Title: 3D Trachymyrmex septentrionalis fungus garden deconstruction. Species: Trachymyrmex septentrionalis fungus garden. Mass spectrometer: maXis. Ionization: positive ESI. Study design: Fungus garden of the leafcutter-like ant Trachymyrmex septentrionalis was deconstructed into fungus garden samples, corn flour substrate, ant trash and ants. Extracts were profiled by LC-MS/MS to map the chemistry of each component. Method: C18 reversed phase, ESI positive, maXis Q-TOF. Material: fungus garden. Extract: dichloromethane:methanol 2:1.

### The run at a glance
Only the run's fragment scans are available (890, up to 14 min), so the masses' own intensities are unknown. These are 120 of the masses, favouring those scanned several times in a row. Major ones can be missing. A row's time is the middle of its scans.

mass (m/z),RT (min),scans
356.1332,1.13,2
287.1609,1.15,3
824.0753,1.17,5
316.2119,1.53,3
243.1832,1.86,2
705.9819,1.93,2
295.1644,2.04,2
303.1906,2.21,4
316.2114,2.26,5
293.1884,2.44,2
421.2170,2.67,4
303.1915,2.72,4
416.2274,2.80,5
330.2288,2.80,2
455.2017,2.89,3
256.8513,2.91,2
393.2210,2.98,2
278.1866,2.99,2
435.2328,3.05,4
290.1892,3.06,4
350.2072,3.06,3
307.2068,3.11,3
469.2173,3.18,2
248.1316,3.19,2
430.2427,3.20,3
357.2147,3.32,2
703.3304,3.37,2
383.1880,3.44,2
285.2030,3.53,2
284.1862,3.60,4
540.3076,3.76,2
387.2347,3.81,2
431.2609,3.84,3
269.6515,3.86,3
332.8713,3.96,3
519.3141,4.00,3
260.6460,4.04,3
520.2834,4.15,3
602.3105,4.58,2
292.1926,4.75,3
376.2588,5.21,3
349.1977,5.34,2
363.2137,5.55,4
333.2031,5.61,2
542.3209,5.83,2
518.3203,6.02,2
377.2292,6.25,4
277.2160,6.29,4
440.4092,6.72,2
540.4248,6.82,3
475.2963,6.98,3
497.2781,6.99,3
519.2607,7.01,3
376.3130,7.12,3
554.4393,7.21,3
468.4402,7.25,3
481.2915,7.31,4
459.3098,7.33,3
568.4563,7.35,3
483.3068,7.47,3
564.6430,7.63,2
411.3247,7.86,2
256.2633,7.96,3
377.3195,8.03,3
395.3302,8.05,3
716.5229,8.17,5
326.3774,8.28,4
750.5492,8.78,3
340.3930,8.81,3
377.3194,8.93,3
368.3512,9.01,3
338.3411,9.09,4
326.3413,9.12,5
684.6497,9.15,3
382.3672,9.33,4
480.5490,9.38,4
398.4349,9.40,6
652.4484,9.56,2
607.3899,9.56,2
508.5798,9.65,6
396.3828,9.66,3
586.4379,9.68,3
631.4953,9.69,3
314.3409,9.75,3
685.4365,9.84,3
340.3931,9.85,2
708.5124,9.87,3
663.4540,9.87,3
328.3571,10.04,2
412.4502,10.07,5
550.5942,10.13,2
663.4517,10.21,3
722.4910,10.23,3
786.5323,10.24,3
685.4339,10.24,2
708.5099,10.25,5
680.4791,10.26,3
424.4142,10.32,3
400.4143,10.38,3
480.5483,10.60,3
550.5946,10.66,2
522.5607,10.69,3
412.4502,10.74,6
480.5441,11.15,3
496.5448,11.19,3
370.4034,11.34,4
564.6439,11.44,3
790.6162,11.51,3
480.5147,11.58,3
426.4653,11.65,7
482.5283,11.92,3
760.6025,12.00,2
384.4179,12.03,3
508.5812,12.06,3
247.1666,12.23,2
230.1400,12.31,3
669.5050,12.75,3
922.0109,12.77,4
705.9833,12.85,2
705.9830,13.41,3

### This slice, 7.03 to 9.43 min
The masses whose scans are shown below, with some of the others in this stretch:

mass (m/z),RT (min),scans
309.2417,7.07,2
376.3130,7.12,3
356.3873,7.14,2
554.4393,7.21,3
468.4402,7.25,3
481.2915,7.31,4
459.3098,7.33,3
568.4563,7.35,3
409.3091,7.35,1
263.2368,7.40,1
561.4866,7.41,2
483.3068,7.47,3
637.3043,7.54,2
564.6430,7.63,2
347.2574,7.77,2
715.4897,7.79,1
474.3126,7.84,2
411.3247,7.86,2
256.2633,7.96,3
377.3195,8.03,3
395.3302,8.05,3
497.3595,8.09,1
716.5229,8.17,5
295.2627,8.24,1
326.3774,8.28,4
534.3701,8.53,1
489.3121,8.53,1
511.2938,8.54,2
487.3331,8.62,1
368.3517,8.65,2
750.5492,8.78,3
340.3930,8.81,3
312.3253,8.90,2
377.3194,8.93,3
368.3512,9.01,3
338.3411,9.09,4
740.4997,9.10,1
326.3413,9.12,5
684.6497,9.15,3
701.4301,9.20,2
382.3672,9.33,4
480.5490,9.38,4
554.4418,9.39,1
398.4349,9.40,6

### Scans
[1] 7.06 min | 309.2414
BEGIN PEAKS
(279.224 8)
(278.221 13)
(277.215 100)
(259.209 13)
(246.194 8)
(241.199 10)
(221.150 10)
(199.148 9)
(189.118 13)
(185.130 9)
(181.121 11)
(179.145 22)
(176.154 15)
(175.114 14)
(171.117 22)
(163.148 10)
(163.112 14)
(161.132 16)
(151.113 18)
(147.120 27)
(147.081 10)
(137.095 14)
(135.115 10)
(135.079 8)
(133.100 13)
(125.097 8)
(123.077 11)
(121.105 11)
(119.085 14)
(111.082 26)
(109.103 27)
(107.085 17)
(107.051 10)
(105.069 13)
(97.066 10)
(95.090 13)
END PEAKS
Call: Composition C19H33O3+; not identified further. A better scan would help confirm this.

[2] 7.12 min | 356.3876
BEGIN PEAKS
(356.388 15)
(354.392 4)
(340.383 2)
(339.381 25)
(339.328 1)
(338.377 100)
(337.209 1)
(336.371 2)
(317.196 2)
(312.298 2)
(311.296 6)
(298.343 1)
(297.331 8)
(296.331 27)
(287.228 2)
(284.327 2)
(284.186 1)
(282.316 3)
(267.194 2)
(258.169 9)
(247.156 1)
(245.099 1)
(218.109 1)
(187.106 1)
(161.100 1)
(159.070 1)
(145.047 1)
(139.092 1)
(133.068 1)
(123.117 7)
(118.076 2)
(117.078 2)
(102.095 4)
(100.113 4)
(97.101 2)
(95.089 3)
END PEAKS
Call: Likely formula C23H49NO ([M+H]+, ion C23H50NO+).
Peak formulas, by exact mass: 356.388: C23H50NO+ (precursor); 338.377: C23H48N+ (loss of H2O); 296.331: C20H42N+ (loss of C3H8O); 123.117: C9H15+; 100.113: C6H14N+

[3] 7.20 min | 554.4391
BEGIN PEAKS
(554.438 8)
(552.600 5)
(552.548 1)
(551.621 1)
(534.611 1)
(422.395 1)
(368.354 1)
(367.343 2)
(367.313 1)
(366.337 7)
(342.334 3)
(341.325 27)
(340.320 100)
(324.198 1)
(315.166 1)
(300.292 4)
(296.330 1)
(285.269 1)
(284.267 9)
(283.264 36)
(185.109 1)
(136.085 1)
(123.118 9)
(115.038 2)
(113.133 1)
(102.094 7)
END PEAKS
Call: Composition C32H60NO6+; not identified further. Likely class: Fatty Acyls.
Peak formulas, by exact mass: 554.438: C32H60NO6+ (precursor); 366.337: C23H44NO2+; 340.320: C21H42NO2+; 300.292: C18H38NO2+; 283.264: C18H35O2+; 123.118: C9H15+

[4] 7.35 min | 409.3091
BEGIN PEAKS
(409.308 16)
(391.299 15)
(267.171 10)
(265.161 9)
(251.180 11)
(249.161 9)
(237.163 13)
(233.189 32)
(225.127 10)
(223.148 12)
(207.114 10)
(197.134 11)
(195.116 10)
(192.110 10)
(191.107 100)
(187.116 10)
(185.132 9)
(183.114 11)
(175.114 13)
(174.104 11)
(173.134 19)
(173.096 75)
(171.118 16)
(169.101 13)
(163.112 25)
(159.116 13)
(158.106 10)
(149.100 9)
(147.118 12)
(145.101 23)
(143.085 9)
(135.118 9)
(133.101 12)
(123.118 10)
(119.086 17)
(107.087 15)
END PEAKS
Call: Best ion formula, uncertain: C28H41O2+.
Peak formulas, by exact mass: 409.308: C28H41O2+ (precursor); 391.299: C28H39O+ (loss of H2O); 265.161: C19H21O+; 251.180: C19H23+; 233.189: C16H25O+; 225.127: C16H17O+; 223.148: C17H19+; 197.134: C15H17+; 195.116: C15H15+; 191.107: C12H15O2+; 185.132: C14H17+; 174.104: C12H14O+•; 173.134: C13H17+; 173.096: C12H13O+; 171.118: C13H15+; 163.112: C11H15O+; 147.118: C11H15+; 145.101: C11H13+; 143.085: C11H11+; 135.118: C10H15+; 133.101: C10H13+; 123.118: C9H15+; 119.086: C9H11+

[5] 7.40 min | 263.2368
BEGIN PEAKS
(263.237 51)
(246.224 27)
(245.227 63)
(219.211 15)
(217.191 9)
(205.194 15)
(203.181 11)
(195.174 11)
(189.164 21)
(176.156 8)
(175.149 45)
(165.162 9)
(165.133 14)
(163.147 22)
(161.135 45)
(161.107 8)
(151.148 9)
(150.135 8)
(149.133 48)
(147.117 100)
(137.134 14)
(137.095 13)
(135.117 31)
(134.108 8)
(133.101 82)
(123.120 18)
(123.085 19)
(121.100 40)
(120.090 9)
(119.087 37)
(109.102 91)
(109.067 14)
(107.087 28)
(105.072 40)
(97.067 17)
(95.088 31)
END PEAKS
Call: Composition C18H31O+; not identified further. Likely class: Fatty Acyls.
Peak formulas, by exact mass: 263.237: C18H31O+ (precursor); 245.227: C18H29+ (loss of H2O); 219.211: C16H27+ (loss of C2H4O); 203.181: C15H23+ (loss of C3H8O); 195.174: C13H23O+ (loss of C5H8); 189.164: C14H21+ (loss of C4H10O); 175.149: C13H19+ (loss of C5H12O); 151.148: C11H19+; 149.133: C11H17+; 147.117: C11H15+; 137.134: C10H17+; 135.117: C10H15+; 133.101: C10H13+; 121.100: C9H13+; 119.087: C9H11+; 109.102: C8H13+

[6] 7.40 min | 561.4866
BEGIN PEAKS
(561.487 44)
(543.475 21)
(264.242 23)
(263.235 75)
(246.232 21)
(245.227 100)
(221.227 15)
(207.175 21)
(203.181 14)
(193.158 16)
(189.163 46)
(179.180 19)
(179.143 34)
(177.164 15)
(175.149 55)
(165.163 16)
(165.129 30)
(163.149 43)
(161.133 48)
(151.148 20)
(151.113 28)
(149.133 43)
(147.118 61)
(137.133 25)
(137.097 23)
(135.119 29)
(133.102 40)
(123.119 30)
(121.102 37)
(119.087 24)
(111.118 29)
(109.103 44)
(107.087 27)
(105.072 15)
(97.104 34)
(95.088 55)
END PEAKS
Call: Composition C36H65O4+; not identified further. Likely class: Fatty Acyls.
Peak formulas, by exact mass: 561.487: C36H65O4+ (precursor); 245.227: C18H29+; 221.227: C16H29+; 207.175: C14H23O+; 203.181: C15H23+; 179.180: C13H23+; 179.143: C12H19O+; 177.164: C13H21+; 175.149: C13H19+; 163.149: C12H19+; 161.133: C12H17+; 151.148: C11H19+; 151.113: C10H15O+; 149.133: C11H17+; 147.118: C11H15+; 137.133: C10H17+; 137.097: C9H13O+; 133.102: C10H13+; 121.102: C9H13+; 119.087: C9H11+; 111.118: C8H15+; 107.087: C8H11+

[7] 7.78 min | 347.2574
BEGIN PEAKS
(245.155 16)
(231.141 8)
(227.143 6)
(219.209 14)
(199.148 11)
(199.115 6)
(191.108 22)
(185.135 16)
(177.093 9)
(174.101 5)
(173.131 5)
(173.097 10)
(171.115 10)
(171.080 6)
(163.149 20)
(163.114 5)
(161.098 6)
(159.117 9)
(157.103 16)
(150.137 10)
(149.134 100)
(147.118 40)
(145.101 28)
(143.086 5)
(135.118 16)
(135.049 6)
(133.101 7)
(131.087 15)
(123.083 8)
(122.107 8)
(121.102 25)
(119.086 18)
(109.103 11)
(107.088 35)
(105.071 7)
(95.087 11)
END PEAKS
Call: Composition C22H35O3+; not identified further.
Peak formulas, by exact mass: 245.155: C16H21O2+; 199.148: C15H19+; 191.108: C12H15O2+; 177.093: C11H13O2+; 173.097: C12H13O+; 171.080: C12H11O+; 163.149: C12H19+; 159.117: C12H15+; 149.134: C11H17+; 147.118: C11H15+; 145.101: C11H13+; 143.086: C11H11+; 135.118: C10H15+; 133.101: C10H13+; 131.087: C10H11+; 121.102: C9H13+; 119.086: C9H11+; 105.071: C8H9+; 95.087: C7H11+

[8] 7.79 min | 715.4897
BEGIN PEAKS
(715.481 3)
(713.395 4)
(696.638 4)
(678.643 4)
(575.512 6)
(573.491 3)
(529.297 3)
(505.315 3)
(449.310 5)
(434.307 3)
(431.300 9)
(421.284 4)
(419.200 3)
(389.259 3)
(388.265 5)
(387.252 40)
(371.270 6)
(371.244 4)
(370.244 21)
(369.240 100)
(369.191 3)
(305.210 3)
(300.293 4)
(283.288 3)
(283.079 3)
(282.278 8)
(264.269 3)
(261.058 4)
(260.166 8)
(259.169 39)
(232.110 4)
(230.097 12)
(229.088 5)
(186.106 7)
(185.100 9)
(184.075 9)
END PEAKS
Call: Composition C44H68NaO6+; not identified further. Another ion of the same compound would help confirm this.
Peak formulas, by exact mass: 387.252: C22H36NaO4+; 369.240: C22H34NaO3+; 229.088: C14H13O3+

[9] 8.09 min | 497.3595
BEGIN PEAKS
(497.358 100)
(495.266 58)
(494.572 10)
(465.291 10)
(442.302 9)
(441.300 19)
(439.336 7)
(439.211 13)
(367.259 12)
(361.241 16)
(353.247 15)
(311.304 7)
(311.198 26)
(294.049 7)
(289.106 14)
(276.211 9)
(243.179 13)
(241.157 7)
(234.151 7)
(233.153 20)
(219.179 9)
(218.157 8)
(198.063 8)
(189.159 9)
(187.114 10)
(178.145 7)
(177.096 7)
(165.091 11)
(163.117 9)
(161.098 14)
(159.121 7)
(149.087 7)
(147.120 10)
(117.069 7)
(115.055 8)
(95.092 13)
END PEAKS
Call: Neutral losses: C4H8 to 441.300. Low-mass fragments fit 115.055 C9H7+. No confident formula. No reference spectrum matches.

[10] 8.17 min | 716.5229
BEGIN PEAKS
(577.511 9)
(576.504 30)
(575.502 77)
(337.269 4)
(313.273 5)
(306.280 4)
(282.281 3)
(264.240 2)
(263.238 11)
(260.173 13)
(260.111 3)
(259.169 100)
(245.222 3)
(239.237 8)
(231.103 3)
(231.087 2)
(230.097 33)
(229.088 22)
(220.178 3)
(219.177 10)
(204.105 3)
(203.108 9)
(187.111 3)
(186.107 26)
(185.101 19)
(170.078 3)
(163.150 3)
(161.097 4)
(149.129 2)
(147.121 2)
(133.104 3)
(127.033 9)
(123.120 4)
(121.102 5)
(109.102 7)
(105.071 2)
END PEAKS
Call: PE 34:2, C39H74NO8P, [M+H]+; phosphatidylethanolamine by its class-specific fragments. Only the total of carbons and double bonds is known.
Peak formulas, by exact mass: 575.502: C37H67O4+; 313.273: C19H37O3+; 306.280: C20H36NO+; 263.238: C18H31O+; 259.169: C17H23O2+; 239.237: C16H31O+; 230.097: C17H12N+; 229.088: C14H13O3+; 219.177: C15H23O+; 203.108: C13H15O2+; 121.102: C9H13+; 109.102: C8H13+

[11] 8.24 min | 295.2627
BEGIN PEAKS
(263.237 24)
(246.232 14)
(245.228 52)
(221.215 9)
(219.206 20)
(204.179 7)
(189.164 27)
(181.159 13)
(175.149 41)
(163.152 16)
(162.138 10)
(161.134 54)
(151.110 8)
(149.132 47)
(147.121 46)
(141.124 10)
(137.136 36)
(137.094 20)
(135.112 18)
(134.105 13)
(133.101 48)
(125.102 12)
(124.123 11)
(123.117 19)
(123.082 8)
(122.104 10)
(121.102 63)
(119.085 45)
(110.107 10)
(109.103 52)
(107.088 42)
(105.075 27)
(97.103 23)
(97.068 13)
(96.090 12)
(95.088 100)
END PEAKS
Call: Composition C19H35O2+; not identified further. Some main peaks are unassigned, so the spectrum may be mixed.

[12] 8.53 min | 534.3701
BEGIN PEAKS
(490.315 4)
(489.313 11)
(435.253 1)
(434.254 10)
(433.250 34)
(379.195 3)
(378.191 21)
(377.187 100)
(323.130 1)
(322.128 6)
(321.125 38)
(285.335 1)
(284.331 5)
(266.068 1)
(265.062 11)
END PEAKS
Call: Neutral losses: C2H7N to 489.313. Candidate ion formulas, none certain: C31H53NO4P+ 0.69. The first would be C31H52NO4P as [M+H]+. Under C31H53NO4P+: fragments: 489.313 C29H46O4P+, 433.250 C25H38O4P+, 377.187 C21H30O4P+, 321.125 C17H22O4P+, 284.331 C19H42N+, 265.062 C13H14O4P+. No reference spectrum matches.

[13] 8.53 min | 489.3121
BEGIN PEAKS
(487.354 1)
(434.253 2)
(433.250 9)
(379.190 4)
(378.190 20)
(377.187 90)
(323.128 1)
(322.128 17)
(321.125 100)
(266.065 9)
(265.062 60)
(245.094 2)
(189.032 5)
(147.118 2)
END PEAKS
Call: Likely formula C29H45O4P ([M+H]+, ion C29H46O4P+).
Peak formulas, by exact mass: 433.250: C25H38O4P+ (loss of C4H8); 377.187: C21H30O4P+; 321.125: C17H22O4P+; 265.062: C13H14O4P+; 189.032: C7H10O4P+

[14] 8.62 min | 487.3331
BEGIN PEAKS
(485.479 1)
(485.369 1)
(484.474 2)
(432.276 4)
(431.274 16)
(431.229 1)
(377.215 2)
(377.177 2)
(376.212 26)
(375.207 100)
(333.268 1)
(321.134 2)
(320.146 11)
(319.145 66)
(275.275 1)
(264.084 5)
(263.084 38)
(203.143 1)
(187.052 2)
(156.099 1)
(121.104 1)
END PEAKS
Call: Likely formula C30H47O3P ([M+H]+, ion C30H48O3P+).
Peak formulas, by exact mass: 431.274: C26H40O3P+ (loss of C4H8); 375.207: C22H32O3P+; 319.145: C18H24O3P+; 263.084: C14H16O3P+
Possible structures for C30H47O3P [M+H]+ (probability): CCP(=O)(Oc1ccc(C(C)(C)C)cc1C(C)(C)C)Oc1ccc(C(C)(C)C)cc1C(C)(C)C (in silico) 0.08; bis(2,4-ditert-butyl-6-methylphenyl) hydrogen phosphite, Cc1cc(C(C)(C)C)cc(C(C)(C)C)c1OP(O)Oc1c(C)cc(C(C)(C)C)cc1C(C)(C)C 0.06; bis(2,4-ditert-butylphenyl) ethyl phosphite, CCOP(Oc1ccc(C(C)(C)C)cc1C(C)(C)C)Oc1ccc(C(C)(C)C)cc1C(C)(C)C 0.04; bis(2,6-ditert-butyl-4-methylphenyl) hydrogen phosphite, Cc1cc(C(C)(C)C)c(OP(O)Oc2c(C(C)(C)C)cc(C)cc2C(C)(C)C)c(C(C)(C)C)c1 0.04; something else 0.78

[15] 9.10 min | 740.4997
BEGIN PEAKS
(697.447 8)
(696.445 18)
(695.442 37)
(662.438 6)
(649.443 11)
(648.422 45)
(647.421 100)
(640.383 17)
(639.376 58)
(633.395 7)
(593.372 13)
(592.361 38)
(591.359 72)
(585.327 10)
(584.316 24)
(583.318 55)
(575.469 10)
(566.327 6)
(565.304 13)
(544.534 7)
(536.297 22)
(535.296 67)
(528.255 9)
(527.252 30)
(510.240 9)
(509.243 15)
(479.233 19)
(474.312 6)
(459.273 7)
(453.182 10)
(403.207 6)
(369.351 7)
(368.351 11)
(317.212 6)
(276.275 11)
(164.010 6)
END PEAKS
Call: Neutral losses: C2H7N to 695.442, C3H9NO2 to 649.443. No confident formula. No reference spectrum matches.

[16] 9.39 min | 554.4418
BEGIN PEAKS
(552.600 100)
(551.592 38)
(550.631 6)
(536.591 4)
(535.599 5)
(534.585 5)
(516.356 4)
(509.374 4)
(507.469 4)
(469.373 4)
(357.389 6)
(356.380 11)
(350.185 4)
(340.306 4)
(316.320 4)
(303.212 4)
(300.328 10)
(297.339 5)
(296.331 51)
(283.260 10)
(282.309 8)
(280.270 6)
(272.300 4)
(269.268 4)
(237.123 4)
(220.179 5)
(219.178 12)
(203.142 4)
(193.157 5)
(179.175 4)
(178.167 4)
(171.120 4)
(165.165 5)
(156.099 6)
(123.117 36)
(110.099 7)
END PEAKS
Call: Best ion formula, uncertain: C32H60NO6+. Some main peaks are unassigned, so the spectrum may be mixed.

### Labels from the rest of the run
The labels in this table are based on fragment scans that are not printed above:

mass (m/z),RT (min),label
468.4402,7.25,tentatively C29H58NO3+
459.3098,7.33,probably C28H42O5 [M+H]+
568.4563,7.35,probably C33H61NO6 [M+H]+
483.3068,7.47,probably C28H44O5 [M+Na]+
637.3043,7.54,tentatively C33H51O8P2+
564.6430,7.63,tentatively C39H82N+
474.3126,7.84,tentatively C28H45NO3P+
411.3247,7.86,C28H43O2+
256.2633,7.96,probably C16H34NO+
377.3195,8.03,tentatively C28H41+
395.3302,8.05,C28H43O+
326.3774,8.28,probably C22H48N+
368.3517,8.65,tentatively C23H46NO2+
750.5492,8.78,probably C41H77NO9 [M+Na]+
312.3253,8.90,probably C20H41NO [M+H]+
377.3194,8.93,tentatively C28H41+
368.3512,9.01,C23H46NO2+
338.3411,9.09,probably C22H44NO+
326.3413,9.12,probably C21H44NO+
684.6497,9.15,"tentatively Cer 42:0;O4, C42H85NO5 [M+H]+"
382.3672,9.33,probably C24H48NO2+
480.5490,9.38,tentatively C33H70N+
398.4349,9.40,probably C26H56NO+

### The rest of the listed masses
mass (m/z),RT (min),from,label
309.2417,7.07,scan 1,probably C19H33O3+
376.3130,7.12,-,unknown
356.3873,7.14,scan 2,probably C23H49NO [M+H]+
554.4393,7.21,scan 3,C32H60NO6+
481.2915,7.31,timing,probably [M+Na]+ of the molecule that gives 459.3098 (C28H42O5)
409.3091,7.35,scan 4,tentatively C28H41O2+
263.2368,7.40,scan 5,C18H31O+
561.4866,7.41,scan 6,C36H65O4+
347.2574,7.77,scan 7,C22H35O3+
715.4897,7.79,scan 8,probably C44H68NaO6+
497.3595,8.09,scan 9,unknown
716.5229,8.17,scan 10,"PE 34:2, C39H74NO8P [M+H]+"
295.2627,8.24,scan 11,probably C19H35O2+ (the spectrum may be mixed)
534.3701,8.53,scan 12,unknown
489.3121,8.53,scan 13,probably C29H45O4P [M+H]+
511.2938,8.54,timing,probably [M+Na]+ of the molecule that gives 489.3121 (C29H45O4P)
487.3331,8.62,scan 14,probably C30H47O3P [M+H]+
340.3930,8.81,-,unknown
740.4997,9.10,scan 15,unknown
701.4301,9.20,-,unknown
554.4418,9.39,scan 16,tentatively C32H60NO6+ (the spectrum may be mixed)

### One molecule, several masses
- At 7.33 min, 2 masses probably come from one molecule, C28H42O5: 459.3098 [M+H]+ and 481.2915 [M+Na]+.
- At 8.53 min, 2 masses probably come from one molecule, C29H45O4P: 489.3121 [M+H]+ and 511.2938 [M+Na]+.